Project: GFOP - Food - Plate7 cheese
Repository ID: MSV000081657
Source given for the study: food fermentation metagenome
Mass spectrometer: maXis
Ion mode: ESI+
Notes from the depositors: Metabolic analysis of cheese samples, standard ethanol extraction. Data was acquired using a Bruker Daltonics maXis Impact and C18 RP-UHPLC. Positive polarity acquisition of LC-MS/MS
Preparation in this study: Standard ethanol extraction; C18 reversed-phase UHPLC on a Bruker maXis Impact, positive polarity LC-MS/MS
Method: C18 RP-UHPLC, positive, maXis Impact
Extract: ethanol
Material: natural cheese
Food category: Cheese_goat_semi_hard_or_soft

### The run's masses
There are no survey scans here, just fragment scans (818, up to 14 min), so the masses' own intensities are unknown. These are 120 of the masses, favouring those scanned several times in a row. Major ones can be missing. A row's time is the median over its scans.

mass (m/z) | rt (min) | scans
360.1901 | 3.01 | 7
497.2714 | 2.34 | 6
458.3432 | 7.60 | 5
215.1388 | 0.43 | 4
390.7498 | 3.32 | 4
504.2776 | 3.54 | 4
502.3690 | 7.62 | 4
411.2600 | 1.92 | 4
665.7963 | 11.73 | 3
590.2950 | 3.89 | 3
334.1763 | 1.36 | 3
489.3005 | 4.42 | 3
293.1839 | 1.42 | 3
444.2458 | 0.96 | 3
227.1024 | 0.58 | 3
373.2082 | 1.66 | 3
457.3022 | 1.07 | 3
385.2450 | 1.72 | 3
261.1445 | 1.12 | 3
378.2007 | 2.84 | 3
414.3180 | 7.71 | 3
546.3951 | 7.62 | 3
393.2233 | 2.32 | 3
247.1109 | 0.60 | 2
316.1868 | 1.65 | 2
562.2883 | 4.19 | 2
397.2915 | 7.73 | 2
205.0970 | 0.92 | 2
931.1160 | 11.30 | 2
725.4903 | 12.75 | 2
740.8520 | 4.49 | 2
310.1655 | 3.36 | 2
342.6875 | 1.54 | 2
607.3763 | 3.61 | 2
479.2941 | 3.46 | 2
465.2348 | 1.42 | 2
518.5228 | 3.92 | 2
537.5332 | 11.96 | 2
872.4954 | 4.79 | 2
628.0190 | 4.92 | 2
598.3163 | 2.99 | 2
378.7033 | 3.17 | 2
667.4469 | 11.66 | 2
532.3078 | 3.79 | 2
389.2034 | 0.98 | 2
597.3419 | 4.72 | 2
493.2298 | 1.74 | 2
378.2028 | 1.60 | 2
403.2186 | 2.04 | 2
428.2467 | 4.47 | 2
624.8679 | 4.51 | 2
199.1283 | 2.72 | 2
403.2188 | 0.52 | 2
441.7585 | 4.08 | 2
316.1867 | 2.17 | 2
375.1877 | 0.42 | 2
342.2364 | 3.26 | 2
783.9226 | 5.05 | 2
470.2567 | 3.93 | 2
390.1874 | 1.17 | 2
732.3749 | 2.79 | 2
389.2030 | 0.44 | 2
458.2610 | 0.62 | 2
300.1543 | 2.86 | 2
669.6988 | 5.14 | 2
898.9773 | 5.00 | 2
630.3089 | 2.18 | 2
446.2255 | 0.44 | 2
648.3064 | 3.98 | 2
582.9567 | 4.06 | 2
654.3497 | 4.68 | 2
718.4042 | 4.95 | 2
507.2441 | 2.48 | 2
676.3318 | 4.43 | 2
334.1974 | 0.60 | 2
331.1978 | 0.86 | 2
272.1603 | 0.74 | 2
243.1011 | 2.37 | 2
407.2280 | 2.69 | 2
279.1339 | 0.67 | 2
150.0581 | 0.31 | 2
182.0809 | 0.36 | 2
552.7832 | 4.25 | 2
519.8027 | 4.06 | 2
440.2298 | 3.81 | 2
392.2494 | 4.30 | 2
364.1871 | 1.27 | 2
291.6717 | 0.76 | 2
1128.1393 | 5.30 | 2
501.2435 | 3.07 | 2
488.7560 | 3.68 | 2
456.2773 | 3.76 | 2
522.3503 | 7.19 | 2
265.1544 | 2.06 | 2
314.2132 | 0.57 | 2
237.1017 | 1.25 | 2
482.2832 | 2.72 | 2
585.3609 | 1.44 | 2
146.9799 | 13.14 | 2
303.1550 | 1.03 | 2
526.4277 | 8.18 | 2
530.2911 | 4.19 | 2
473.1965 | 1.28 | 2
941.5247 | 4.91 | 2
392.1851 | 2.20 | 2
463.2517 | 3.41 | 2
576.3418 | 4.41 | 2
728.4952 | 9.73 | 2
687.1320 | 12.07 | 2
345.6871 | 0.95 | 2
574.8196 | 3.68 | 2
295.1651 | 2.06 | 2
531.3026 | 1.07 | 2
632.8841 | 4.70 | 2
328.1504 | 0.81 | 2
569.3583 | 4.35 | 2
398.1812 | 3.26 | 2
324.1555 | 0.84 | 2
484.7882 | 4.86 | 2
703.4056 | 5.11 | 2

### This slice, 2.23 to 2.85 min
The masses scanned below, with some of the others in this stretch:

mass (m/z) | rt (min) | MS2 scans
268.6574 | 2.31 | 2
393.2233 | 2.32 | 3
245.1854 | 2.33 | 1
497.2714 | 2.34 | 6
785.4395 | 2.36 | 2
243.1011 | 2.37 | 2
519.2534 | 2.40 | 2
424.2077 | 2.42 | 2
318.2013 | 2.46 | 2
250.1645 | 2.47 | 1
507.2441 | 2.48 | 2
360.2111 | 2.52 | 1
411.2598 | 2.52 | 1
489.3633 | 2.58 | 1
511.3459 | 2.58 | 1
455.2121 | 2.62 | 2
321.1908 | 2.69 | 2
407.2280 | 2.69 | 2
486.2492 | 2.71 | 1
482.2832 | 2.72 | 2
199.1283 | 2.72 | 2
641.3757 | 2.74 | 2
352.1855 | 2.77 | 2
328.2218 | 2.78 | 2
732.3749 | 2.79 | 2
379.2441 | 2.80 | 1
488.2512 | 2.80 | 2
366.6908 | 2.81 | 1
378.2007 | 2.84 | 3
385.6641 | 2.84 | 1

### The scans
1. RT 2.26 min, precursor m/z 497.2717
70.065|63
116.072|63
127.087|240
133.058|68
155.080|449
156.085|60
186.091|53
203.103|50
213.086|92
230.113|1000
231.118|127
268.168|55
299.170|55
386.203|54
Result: Tentatively CCC(C)C(NC(=O)C1CCCN1C(=O)CN)C(=O)N1CCCC1C(=O)NC(CC(N)=O)C(=O)O or a related isomer (C22H36N6O7, [M+H]+). Likely class: Polypeptides.
Annotated peaks: m/z 70.065 C4H8N+; m/z 127.087 C6H11N2O+; m/z 155.080 C7H11N2O2+; m/z 186.091 C12H12NO+; m/z 213.086 C9H13N2O4+; m/z 230.113 C9H16N3O4+; m/z 299.170 C13H23N4O4+; m/z 386.203 C16H28N5O6+

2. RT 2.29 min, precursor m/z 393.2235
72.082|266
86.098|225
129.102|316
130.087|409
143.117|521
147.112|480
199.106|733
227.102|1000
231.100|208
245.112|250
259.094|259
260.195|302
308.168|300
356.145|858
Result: Low-mass fragments fit 129.102 C6H13N2O+.

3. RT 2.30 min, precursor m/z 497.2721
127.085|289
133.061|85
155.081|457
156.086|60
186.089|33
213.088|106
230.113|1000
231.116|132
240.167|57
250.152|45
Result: Tentatively CCC(C)C(NC(=O)C1CCCN1C(=O)CN)C(=O)N1CCCC1C(=O)NC(CC(N)=O)C(=O)O or a related isomer (C22H36N6O7, [M+H]+). Likely class: Polypeptides.
Annotated peaks: m/z 133.061 C4H9N2O3+; m/z 155.081 C7H11N2O2+; m/z 230.113 C9H16N3O4+; m/z 240.167 C7H22N5O4+

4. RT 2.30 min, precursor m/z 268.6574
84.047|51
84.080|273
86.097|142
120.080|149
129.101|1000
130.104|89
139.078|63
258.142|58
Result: No confident match or formula.

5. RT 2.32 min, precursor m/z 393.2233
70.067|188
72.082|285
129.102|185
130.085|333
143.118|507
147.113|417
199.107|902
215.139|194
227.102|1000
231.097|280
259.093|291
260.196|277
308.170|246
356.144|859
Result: Low-mass fragments fit 147.113 C6H15N2O2+, 143.118 C7H15N2O+, 129.102 C6H13N2O+.

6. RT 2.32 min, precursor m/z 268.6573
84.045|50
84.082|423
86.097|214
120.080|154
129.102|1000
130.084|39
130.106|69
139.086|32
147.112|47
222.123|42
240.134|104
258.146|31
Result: No confident match or formula.

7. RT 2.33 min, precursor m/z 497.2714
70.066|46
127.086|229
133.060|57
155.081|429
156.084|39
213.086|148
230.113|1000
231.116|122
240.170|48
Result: Tentatively CCC(C)C(NC(=O)C1CCCN1C(=O)CN)C(=O)N1CCCC1C(=O)NC(CC(N)=O)C(=O)O or a related isomer (C22H36N6O7, [M+H]+). Likely class: Polypeptides.
Annotated peaks: m/z 127.086 C6H11N2O+; m/z 133.060 C4H9N2O3+; m/z 155.081 C7H11N2O2+; m/z 213.086 C9H13N2O4+; m/z 230.113 C9H16N3O4+; m/z 240.170 C12H22N3O2+

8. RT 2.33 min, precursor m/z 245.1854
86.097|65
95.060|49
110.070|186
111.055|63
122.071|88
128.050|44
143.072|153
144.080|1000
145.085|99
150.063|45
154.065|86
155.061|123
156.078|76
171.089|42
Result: No annotation.

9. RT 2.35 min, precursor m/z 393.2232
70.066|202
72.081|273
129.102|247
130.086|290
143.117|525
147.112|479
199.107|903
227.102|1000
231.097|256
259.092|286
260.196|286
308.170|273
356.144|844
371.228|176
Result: Low-mass fragments fit 147.112 C6H15N2O2+, 143.117 C7H15N2O+, 130.086 C6H12NO2+, 129.102 C6H13N2O+.

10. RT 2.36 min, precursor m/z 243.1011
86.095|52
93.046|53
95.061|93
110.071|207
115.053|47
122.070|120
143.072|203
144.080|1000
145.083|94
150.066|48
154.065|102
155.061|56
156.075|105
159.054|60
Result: Low-mass fragments fit 110.071 C5H8N3+.

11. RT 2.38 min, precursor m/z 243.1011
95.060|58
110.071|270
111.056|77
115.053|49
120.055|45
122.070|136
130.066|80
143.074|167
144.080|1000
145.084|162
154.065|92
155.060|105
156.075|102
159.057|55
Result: Low-mass fragments fit 110.071 C5H8N3+, 95.060 C5H7N2+.

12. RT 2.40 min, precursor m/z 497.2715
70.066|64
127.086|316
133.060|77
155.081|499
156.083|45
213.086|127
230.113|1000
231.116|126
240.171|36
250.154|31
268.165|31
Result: Tentatively CCC(C)C(NC(=O)C1CCCN1C(=O)CN)C(=O)N1CCCC1C(=O)NC(CC(N)=O)C(=O)O or a related isomer (C22H36N6O7, [M+H]+).
Annotated peaks: m/z 70.066 C4H8N+; m/z 127.086 C6H11N2O+; m/z 133.060 C4H9N2O3+; m/z 155.081 C7H11N2O2+; m/z 213.086 C9H13N2O4+; m/z 230.113 C9H16N3O4+

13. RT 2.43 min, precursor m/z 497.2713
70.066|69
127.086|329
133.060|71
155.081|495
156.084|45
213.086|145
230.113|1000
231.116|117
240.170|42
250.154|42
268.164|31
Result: Tentatively CCC(C)C(NC(=O)C1CCCN1C(=O)CN)C(=O)N1CCCC1C(=O)NC(CC(N)=O)C(=O)O or a related isomer (C22H36N6O7, [M+H]+). Likely class: Polypeptides.
Annotated peaks: m/z 127.086 C6H11N2O+; m/z 133.060 C4H9N2O3+; m/z 155.081 C7H11N2O2+; m/z 213.086 C9H13N2O4+; m/z 230.113 C9H16N3O4+; m/z 240.170 C12H22N3O2+; m/z 250.154 C13H20N3O2+

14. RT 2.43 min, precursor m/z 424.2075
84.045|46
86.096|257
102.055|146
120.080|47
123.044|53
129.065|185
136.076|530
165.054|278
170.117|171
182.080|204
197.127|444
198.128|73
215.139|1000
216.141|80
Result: Tentatively Glu-Leu-Tyr, CC(C)CC(NC(=O)C(N)CCC(=O)O)C(=O)NC(Cc1ccc(O)cc1)C(=O)O or a related isomer (C20H29N3O7, [M+H]+). Likely class: Polypeptides.
Possible structures for C20H29N3O7 [M+H]+ (probability): Glu-Leu-Tyr, CC(C)CC(NC(=O)C(N)CCC(=O)O)C(=O)NC(Cc1ccc(O)cc1)C(=O)O: 0.08; Glu-Ile-Tyr, CCC(C)C(NC(=O)C(N)CCC(=O)O)C(=O)NC(Cc1ccc(O)cc1)C(=O)O: 0.05; something else: 0.87
Annotated peaks: m/z 84.045 C4H6NO+; m/z 86.096 C5H12N+; m/z 102.055 C4H8NO2+; m/z 120.080 C8H10N+; m/z 123.044 C7H7O2+; m/z 136.076 C8H10NO+; m/z 165.054 C9H9O3+; m/z 170.117 C9H16NO2+; m/z 182.080 C9H12NO3+; m/z 215.139 C10H19N2O3+

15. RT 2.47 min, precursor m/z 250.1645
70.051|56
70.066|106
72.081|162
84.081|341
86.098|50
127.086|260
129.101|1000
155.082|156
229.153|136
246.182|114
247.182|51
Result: Low-mass fragments fit 127.086 C6H11N2O+, 72.081 C4H10N+.

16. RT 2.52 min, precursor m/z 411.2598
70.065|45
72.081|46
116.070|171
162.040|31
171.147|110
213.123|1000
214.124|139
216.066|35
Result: Tentatively CC(C)C(N)C(=O)NC(C(=O)N1CCCC1C(=O)N1CCCC1C(=O)O)C(C)C or a related isomer (C20H34N4O5, [M+H]+).
Possible structures for C20H34N4O5 [M+H]+ (probability): CC(C)C(N)C(=O)NC(C(=O)N1CCCC1C(=O)N1CCCC1C(=O)O)C(C)C: 0.44; something else: 0.56
Annotated peaks: m/z 70.065 C4H8N+; m/z 72.081 C4H10N+; m/z 116.070 C5H10NO2+; m/z 213.123 C10H17N2O3+

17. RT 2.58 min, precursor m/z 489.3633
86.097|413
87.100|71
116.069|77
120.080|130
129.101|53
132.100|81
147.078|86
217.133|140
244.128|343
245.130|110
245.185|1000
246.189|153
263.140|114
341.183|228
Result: Possibly a dimer of the ion at 245.185. Low-mass fragments fit 120.080 C8H10N+, 86.097 C5H12N+.

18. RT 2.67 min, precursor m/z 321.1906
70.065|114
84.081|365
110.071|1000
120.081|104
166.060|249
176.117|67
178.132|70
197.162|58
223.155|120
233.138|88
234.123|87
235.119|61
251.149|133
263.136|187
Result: Low-mass fragments fit 120.081 C8H10N+, 110.071 C5H8N3+, 84.081 C5H10N+, 70.065 C4H8N+.

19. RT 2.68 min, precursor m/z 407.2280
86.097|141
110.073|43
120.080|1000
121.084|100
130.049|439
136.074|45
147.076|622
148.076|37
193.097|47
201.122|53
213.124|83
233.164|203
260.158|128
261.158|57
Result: Tentatively Phe-Leu-Gln, CC(C)CC(NC(=O)C(N)Cc1ccccc1)C(=O)NC(CCC(N)=O)C(=O)O or a related isomer (C20H30N4O5, [M+H]+). Likely class: Polypeptides.
Possible structures for C20H30N4O5 [M+H]+ (probability): Phe-Leu-Gln, CC(C)CC(NC(=O)C(N)Cc1ccccc1)C(=O)NC(CCC(N)=O)C(=O)O: 0.41; Phe-Ile-Gln, CCC(C)C(NC(=O)C(N)Cc1ccccc1)C(=O)NC(CCC(N)=O)C(=O)O: 0.08; something else: 0.51
Annotated peaks: m/z 86.097 C5H12N+; m/z 120.080 C8H10N+; m/z 130.049 C5H8NO3+; m/z 147.076 C5H11N2O3+; m/z 193.097 C10H13N2O2+; m/z 213.124 C10H17N2O3+; m/z 233.164 C14H21N2O+

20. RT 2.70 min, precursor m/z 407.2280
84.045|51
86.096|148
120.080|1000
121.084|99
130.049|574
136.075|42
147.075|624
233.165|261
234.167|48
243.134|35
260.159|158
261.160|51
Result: Tentatively Phe-Leu-Gln, CC(C)CC(NC(=O)C(N)Cc1ccccc1)C(=O)NC(CCC(N)=O)C(=O)O or a related isomer (C20H30N4O5, [M+H]+). Likely class: Polypeptides.
Possible structures for C20H30N4O5 [M+H]+ (probability): Phe-Leu-Gln, CC(C)CC(NC(=O)C(N)Cc1ccccc1)C(=O)NC(CCC(N)=O)C(=O)O: 0.41; Phe-Ile-Gln, CCC(C)C(NC(=O)C(N)Cc1ccccc1)C(=O)NC(CCC(N)=O)C(=O)O: 0.08; something else: 0.51
Annotated peaks: m/z 84.045 C4H6NO+; m/z 86.096 C5H12N+; m/z 120.080 C8H10N+; m/z 130.049 C5H8NO3+; m/z 136.075 C8H10NO+; m/z 147.075 C5H11N2O3+; m/z 233.165 C14H21N2O+

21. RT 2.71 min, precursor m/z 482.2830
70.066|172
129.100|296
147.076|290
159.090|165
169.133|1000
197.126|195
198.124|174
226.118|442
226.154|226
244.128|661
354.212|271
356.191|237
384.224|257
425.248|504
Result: Low-mass fragments fit 147.076 C5H11N2O3+.

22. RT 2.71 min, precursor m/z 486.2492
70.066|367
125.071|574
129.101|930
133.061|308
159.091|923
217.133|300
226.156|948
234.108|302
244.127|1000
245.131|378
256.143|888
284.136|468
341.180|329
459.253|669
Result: Low-mass fragments fit 159.091 C10H11N2+, 125.071 C6H9N2O+.

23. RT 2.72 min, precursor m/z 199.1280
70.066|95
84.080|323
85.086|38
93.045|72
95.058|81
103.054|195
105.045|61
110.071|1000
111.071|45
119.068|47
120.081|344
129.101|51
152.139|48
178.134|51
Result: Low-mass fragments fit 110.071 C5H8N3+, 84.080 C5H10N+.

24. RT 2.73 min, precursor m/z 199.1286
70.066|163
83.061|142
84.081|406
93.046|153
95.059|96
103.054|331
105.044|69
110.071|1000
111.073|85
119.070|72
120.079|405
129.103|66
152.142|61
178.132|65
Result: Low-mass fragments fit 119.070 C5H11O3+, 110.071 C5H8N3+, 70.066 C4H8N+.

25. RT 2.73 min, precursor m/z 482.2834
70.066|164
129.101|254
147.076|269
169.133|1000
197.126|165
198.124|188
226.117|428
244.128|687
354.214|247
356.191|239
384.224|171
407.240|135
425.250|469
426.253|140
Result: Low-mass fragments fit 169.133 C9H17N2O+, 147.076 C5H11N2O3+.

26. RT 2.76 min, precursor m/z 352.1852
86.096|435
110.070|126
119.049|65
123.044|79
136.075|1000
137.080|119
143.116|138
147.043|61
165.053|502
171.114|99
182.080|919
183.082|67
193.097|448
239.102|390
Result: Tentatively Leu-Gly-Tyr, CC(C)CC(N)C(=O)NCC(=O)NC(Cc1ccc(O)cc1)C(=O)O or a related isomer (C17H25N3O5, [M+H]+).
Annotated peaks: m/z 86.096 C5H12N+; m/z 119.049 C8H7O+; m/z 123.044 C7H7O2+; m/z 136.075 C8H10NO+; m/z 147.043 C9H7O2+; m/z 165.053 C7H7N3O2+•; m/z 182.080 C9H12NO3+; m/z 193.097 C10H13N2O2+; m/z 239.102 C11H15N2O4+

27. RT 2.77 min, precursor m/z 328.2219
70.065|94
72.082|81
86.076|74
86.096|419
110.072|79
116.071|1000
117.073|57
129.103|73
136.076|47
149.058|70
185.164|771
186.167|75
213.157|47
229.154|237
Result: Ion C16H30N3O4+, likely [M+H]+ of C16H29N3O4; structure open. Likely class: Carboxylic acids and derivatives.
Possible structures for C16H29N3O4 [M+H]+ (probability): Ile-Val-Pro, CCC(C)C(N)C(=O)NC(C(=O)N1CCCC1C(=O)O)C(C)C: 0.10; Val-Ile-Pro, CCC(C)C(NC(=O)C(N)C(C)C)C(=O)N1CCCC1C(=O)O: 0.08; Leu-Val-Pro, CC(C)CC(N)C(=O)NC(C(=O)N1CCCC1C(=O)O)C(C)C: 0.06; Val-Leu-Pro, CC(C)CC(NC(=O)C(N)C(C)C)C(=O)N1CCCC1C(=O)O: 0.04; something else: 0.72
Annotated peaks: m/z 70.065 C4H8N+; m/z 86.096 C5H12N+; m/z 116.071 C5H10NO2+; m/z 129.103 C6H13N2O+; m/z 136.076 C8H10NO+; m/z 185.164 C10H21N2O+; m/z 229.154 C11H21N2O3+

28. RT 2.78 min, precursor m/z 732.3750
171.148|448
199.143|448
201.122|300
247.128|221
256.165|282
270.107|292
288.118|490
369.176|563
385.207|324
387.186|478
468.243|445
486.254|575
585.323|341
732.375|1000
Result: Ion C31H54N7O13+, likely [M+H]+ of C31H53N7O13; structure open.
Possible structures for C31H53N7O13 [M+H]+ (probability): CC(C)C(N)C(=O)NC(C(=O)NCC(=O)NC(CCC(=O)O)C(=O)NC(C(=O)NC(C(=O)NC(CCC(=O)O)C(=O)O)C(C)C)C(C)O)C(C)C (in silico): 0.17; something else: 0.83
Annotated peaks: m/z 171.148 C9H19N2O+; m/z 199.143 C10H19N2O2+; m/z 201.122 C9H17N2O3+; m/z 247.128 C10H19N2O5+; m/z 256.165 C12H22N3O3+; m/z 270.107 C11H16N3O5+; m/z 288.118 C11H18N3O6+; m/z 732.375 C31H54N7O13+ (precursor)

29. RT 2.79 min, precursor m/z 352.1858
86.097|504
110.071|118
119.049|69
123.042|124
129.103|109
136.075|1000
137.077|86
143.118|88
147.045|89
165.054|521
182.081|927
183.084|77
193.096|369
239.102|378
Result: Tentatively Leu-Gly-Tyr, CC(C)CC(N)C(=O)NCC(=O)NC(Cc1ccc(O)cc1)C(=O)O or a related isomer (C17H25N3O5, [M+H]+). Likely class: Polypeptides.
Annotated peaks: m/z 86.097 C5H12N+; m/z 110.071 C5H8N3+; m/z 119.049 C8H7O+; m/z 123.042 C5H5N3O+•; m/z 136.075 C8H10NO+; m/z 143.118 C7H15N2O+; m/z 165.054 C9H9O3+; m/z 182.081 C9H12NO3+; m/z 193.096 C10H13N2O2+; m/z 239.102 C11H15N2O4+

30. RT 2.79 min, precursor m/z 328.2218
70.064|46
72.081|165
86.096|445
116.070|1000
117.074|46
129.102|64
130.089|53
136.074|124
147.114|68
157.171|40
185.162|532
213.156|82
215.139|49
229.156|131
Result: Tentative composition C16H30N3O4+. This scan alone may not settle the call.
Possible structures for C16H29N3O4 [M+H]+ (probability): Leu-Val-Pro, CC(C)CC(N)C(=O)NC(C(=O)N1CCCC1C(=O)O)C(C)C: 0.09; Ile-Val-Pro, CCC(C)C(N)C(=O)NC(C(=O)N1CCCC1C(=O)O)C(C)C: 0.07; Val-Ile-Pro, CCC(C)C(NC(=O)C(N)C(C)C)C(=O)N1CCCC1C(=O)O: 0.05; Val-Leu-Pro, CC(C)CC(NC(=O)C(N)C(C)C)C(=O)N1CCCC1C(=O)O: 0.04; something else: 0.75
Annotated peaks: m/z 70.064 C4H8N+; m/z 72.081 C4H10N+; m/z 86.096 C5H12N+; m/z 116.070 C5H10NO2+; m/z 129.102 C6H13N2O+; m/z 215.139 C10H19N2O3+; m/z 229.156 C14H19N3+•

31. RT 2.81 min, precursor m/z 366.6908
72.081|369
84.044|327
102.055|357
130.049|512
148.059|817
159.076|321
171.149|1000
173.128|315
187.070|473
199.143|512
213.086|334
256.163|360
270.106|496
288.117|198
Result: Low-mass fragments fit 159.076 C6H11N2O3+, 130.049 C5H8NO3+, 102.055 C4H8NO2+, 84.044 C4H6NO+, 72.081 C4H10N+.

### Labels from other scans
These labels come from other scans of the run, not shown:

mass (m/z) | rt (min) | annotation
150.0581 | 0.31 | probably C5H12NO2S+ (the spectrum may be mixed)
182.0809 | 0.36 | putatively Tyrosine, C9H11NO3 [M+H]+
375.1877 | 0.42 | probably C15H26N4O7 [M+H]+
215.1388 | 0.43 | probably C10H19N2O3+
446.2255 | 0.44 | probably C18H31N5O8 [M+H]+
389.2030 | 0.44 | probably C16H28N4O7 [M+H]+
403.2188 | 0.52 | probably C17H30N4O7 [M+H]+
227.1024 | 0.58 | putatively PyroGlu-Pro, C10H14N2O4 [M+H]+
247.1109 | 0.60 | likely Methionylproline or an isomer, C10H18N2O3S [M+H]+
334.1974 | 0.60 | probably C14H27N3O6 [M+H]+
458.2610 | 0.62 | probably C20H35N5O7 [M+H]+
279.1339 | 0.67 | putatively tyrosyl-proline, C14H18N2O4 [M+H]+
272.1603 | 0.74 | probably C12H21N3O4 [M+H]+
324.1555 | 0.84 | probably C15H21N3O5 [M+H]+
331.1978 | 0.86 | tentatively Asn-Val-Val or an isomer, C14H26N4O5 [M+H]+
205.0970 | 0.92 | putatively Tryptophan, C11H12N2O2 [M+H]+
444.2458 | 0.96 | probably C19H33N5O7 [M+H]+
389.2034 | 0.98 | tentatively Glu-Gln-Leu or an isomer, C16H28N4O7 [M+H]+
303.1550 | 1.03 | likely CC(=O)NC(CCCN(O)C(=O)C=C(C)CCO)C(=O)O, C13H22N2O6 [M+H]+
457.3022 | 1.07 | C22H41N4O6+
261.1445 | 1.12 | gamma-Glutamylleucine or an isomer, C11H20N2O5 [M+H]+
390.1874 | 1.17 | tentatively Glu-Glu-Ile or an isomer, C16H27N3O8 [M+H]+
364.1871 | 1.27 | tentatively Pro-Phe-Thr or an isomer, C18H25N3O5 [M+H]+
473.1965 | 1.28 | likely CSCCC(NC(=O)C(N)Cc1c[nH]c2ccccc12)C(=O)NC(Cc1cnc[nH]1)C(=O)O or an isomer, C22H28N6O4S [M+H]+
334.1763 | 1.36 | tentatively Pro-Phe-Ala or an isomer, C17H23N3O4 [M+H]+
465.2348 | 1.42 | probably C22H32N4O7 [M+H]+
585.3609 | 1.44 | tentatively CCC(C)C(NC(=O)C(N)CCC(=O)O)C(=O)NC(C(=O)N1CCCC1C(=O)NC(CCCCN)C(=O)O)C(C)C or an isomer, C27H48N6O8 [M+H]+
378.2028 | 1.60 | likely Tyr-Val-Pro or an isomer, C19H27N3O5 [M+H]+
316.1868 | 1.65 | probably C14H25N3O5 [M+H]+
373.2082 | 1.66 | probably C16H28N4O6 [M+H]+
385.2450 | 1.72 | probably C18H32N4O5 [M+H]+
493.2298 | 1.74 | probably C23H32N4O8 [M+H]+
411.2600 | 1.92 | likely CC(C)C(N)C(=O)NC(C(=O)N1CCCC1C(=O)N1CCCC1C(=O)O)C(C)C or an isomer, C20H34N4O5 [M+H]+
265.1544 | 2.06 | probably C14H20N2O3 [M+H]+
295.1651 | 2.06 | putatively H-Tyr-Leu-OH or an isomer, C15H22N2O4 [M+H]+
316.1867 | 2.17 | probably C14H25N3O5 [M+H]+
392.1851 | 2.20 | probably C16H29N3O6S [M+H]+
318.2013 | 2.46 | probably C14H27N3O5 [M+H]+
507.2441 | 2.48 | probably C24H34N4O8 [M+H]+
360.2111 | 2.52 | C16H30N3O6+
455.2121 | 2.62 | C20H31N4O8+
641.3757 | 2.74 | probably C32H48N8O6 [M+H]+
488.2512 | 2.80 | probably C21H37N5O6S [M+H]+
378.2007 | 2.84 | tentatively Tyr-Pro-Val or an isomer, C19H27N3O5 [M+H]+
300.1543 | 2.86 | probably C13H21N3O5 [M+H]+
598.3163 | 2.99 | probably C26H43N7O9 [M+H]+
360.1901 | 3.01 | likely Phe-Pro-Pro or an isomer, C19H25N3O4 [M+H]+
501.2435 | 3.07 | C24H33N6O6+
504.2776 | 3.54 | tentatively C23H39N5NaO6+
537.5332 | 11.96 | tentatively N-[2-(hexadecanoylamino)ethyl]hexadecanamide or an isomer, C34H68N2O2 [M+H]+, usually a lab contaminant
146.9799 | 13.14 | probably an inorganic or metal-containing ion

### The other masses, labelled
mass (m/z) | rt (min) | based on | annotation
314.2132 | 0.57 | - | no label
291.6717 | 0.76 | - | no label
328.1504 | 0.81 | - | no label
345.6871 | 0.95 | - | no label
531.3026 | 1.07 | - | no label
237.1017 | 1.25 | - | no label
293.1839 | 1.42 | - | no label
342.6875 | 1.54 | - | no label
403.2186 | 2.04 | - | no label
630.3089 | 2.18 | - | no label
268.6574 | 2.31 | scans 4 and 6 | no label
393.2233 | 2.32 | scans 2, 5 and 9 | no label
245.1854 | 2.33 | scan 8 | no label
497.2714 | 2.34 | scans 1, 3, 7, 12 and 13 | tentatively CCC(C)C(NC(=O)C1CCCN1C(=O)CN)C(=O)N1CCCC1C(=O)NC(CC(N)=O)C(=O)O or an isomer, C22H36N6O7 [M+H]+
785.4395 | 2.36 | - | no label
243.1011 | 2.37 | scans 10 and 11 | no label
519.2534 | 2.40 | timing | probably [M+Na]+ of the molecule that gives 497.2714 (C22H36N6O7)
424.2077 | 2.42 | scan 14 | tentatively Glu-Leu-Tyr or an isomer, C20H29N3O7 [M+H]+
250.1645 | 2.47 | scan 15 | no label
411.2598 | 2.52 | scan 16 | tentatively CC(C)C(N)C(=O)NC(C(=O)N1CCCC1C(=O)N1CCCC1C(=O)O)C(C)C or an isomer, C20H34N4O5 [M+H]+
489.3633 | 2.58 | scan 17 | no label
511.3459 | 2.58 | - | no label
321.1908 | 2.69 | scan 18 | no label
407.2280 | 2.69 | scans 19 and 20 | tentatively Phe-Leu-Gln or an isomer, C20H30N4O5 [M+H]+
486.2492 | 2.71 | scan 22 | no label
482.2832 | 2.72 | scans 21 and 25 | no label
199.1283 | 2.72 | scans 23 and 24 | no label
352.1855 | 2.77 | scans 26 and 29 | tentatively Leu-Gly-Tyr or an isomer, C17H25N3O5 [M+H]+
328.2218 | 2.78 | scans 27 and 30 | probably C16H29N3O4 [M+H]+
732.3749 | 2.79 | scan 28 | probably C31H53N7O13 [M+H]+
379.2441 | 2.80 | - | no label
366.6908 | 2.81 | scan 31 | no label
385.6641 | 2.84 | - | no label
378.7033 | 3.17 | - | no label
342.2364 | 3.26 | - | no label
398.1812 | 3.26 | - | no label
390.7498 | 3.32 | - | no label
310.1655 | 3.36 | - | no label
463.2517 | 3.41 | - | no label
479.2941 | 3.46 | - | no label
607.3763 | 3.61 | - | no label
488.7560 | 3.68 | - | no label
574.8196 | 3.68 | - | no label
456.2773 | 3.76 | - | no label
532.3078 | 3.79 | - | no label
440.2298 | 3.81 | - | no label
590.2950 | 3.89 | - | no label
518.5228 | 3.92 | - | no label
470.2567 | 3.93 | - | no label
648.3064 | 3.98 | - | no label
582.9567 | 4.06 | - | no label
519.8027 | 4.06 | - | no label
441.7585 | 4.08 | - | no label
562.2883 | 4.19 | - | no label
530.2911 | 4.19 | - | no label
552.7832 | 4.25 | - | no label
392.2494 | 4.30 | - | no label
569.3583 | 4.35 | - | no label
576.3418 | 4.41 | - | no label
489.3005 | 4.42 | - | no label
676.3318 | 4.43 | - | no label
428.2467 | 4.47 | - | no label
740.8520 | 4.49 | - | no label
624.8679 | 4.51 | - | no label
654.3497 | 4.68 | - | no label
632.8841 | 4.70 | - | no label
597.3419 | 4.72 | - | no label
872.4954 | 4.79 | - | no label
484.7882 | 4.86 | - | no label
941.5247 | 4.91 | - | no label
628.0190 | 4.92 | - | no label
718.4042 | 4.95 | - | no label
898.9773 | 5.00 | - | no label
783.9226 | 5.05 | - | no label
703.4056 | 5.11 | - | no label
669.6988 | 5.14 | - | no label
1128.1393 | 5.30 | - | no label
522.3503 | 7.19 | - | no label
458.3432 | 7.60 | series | likely a PEG-type polymer or detergent, in a series 44.026 Da apart in neutral mass
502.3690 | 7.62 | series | likely a PEG-type polymer or detergent, in a series 44.026 Da apart in neutral mass
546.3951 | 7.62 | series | likely a PEG-type polymer or detergent, in a series 44.026 Da apart in neutral mass
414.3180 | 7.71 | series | likely a PEG-type polymer or detergent, in a series 44.026 Da apart in neutral mass
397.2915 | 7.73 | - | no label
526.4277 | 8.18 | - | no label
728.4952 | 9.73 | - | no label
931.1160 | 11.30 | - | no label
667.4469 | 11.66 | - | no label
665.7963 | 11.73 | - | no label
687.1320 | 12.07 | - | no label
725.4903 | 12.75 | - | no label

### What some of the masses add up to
- At 2.34 min, 2 masses probably come from one molecule, tentatively CCC(C)C(NC(=O)C1CCCN1C(=O)CN)C(=O)N1CCCC1C(=O)NC(CC(N)=O)C(=O)O or an isomer (C22H36N6O7): 497.2714 [M+H]+ and 519.2534 [M+Na]+.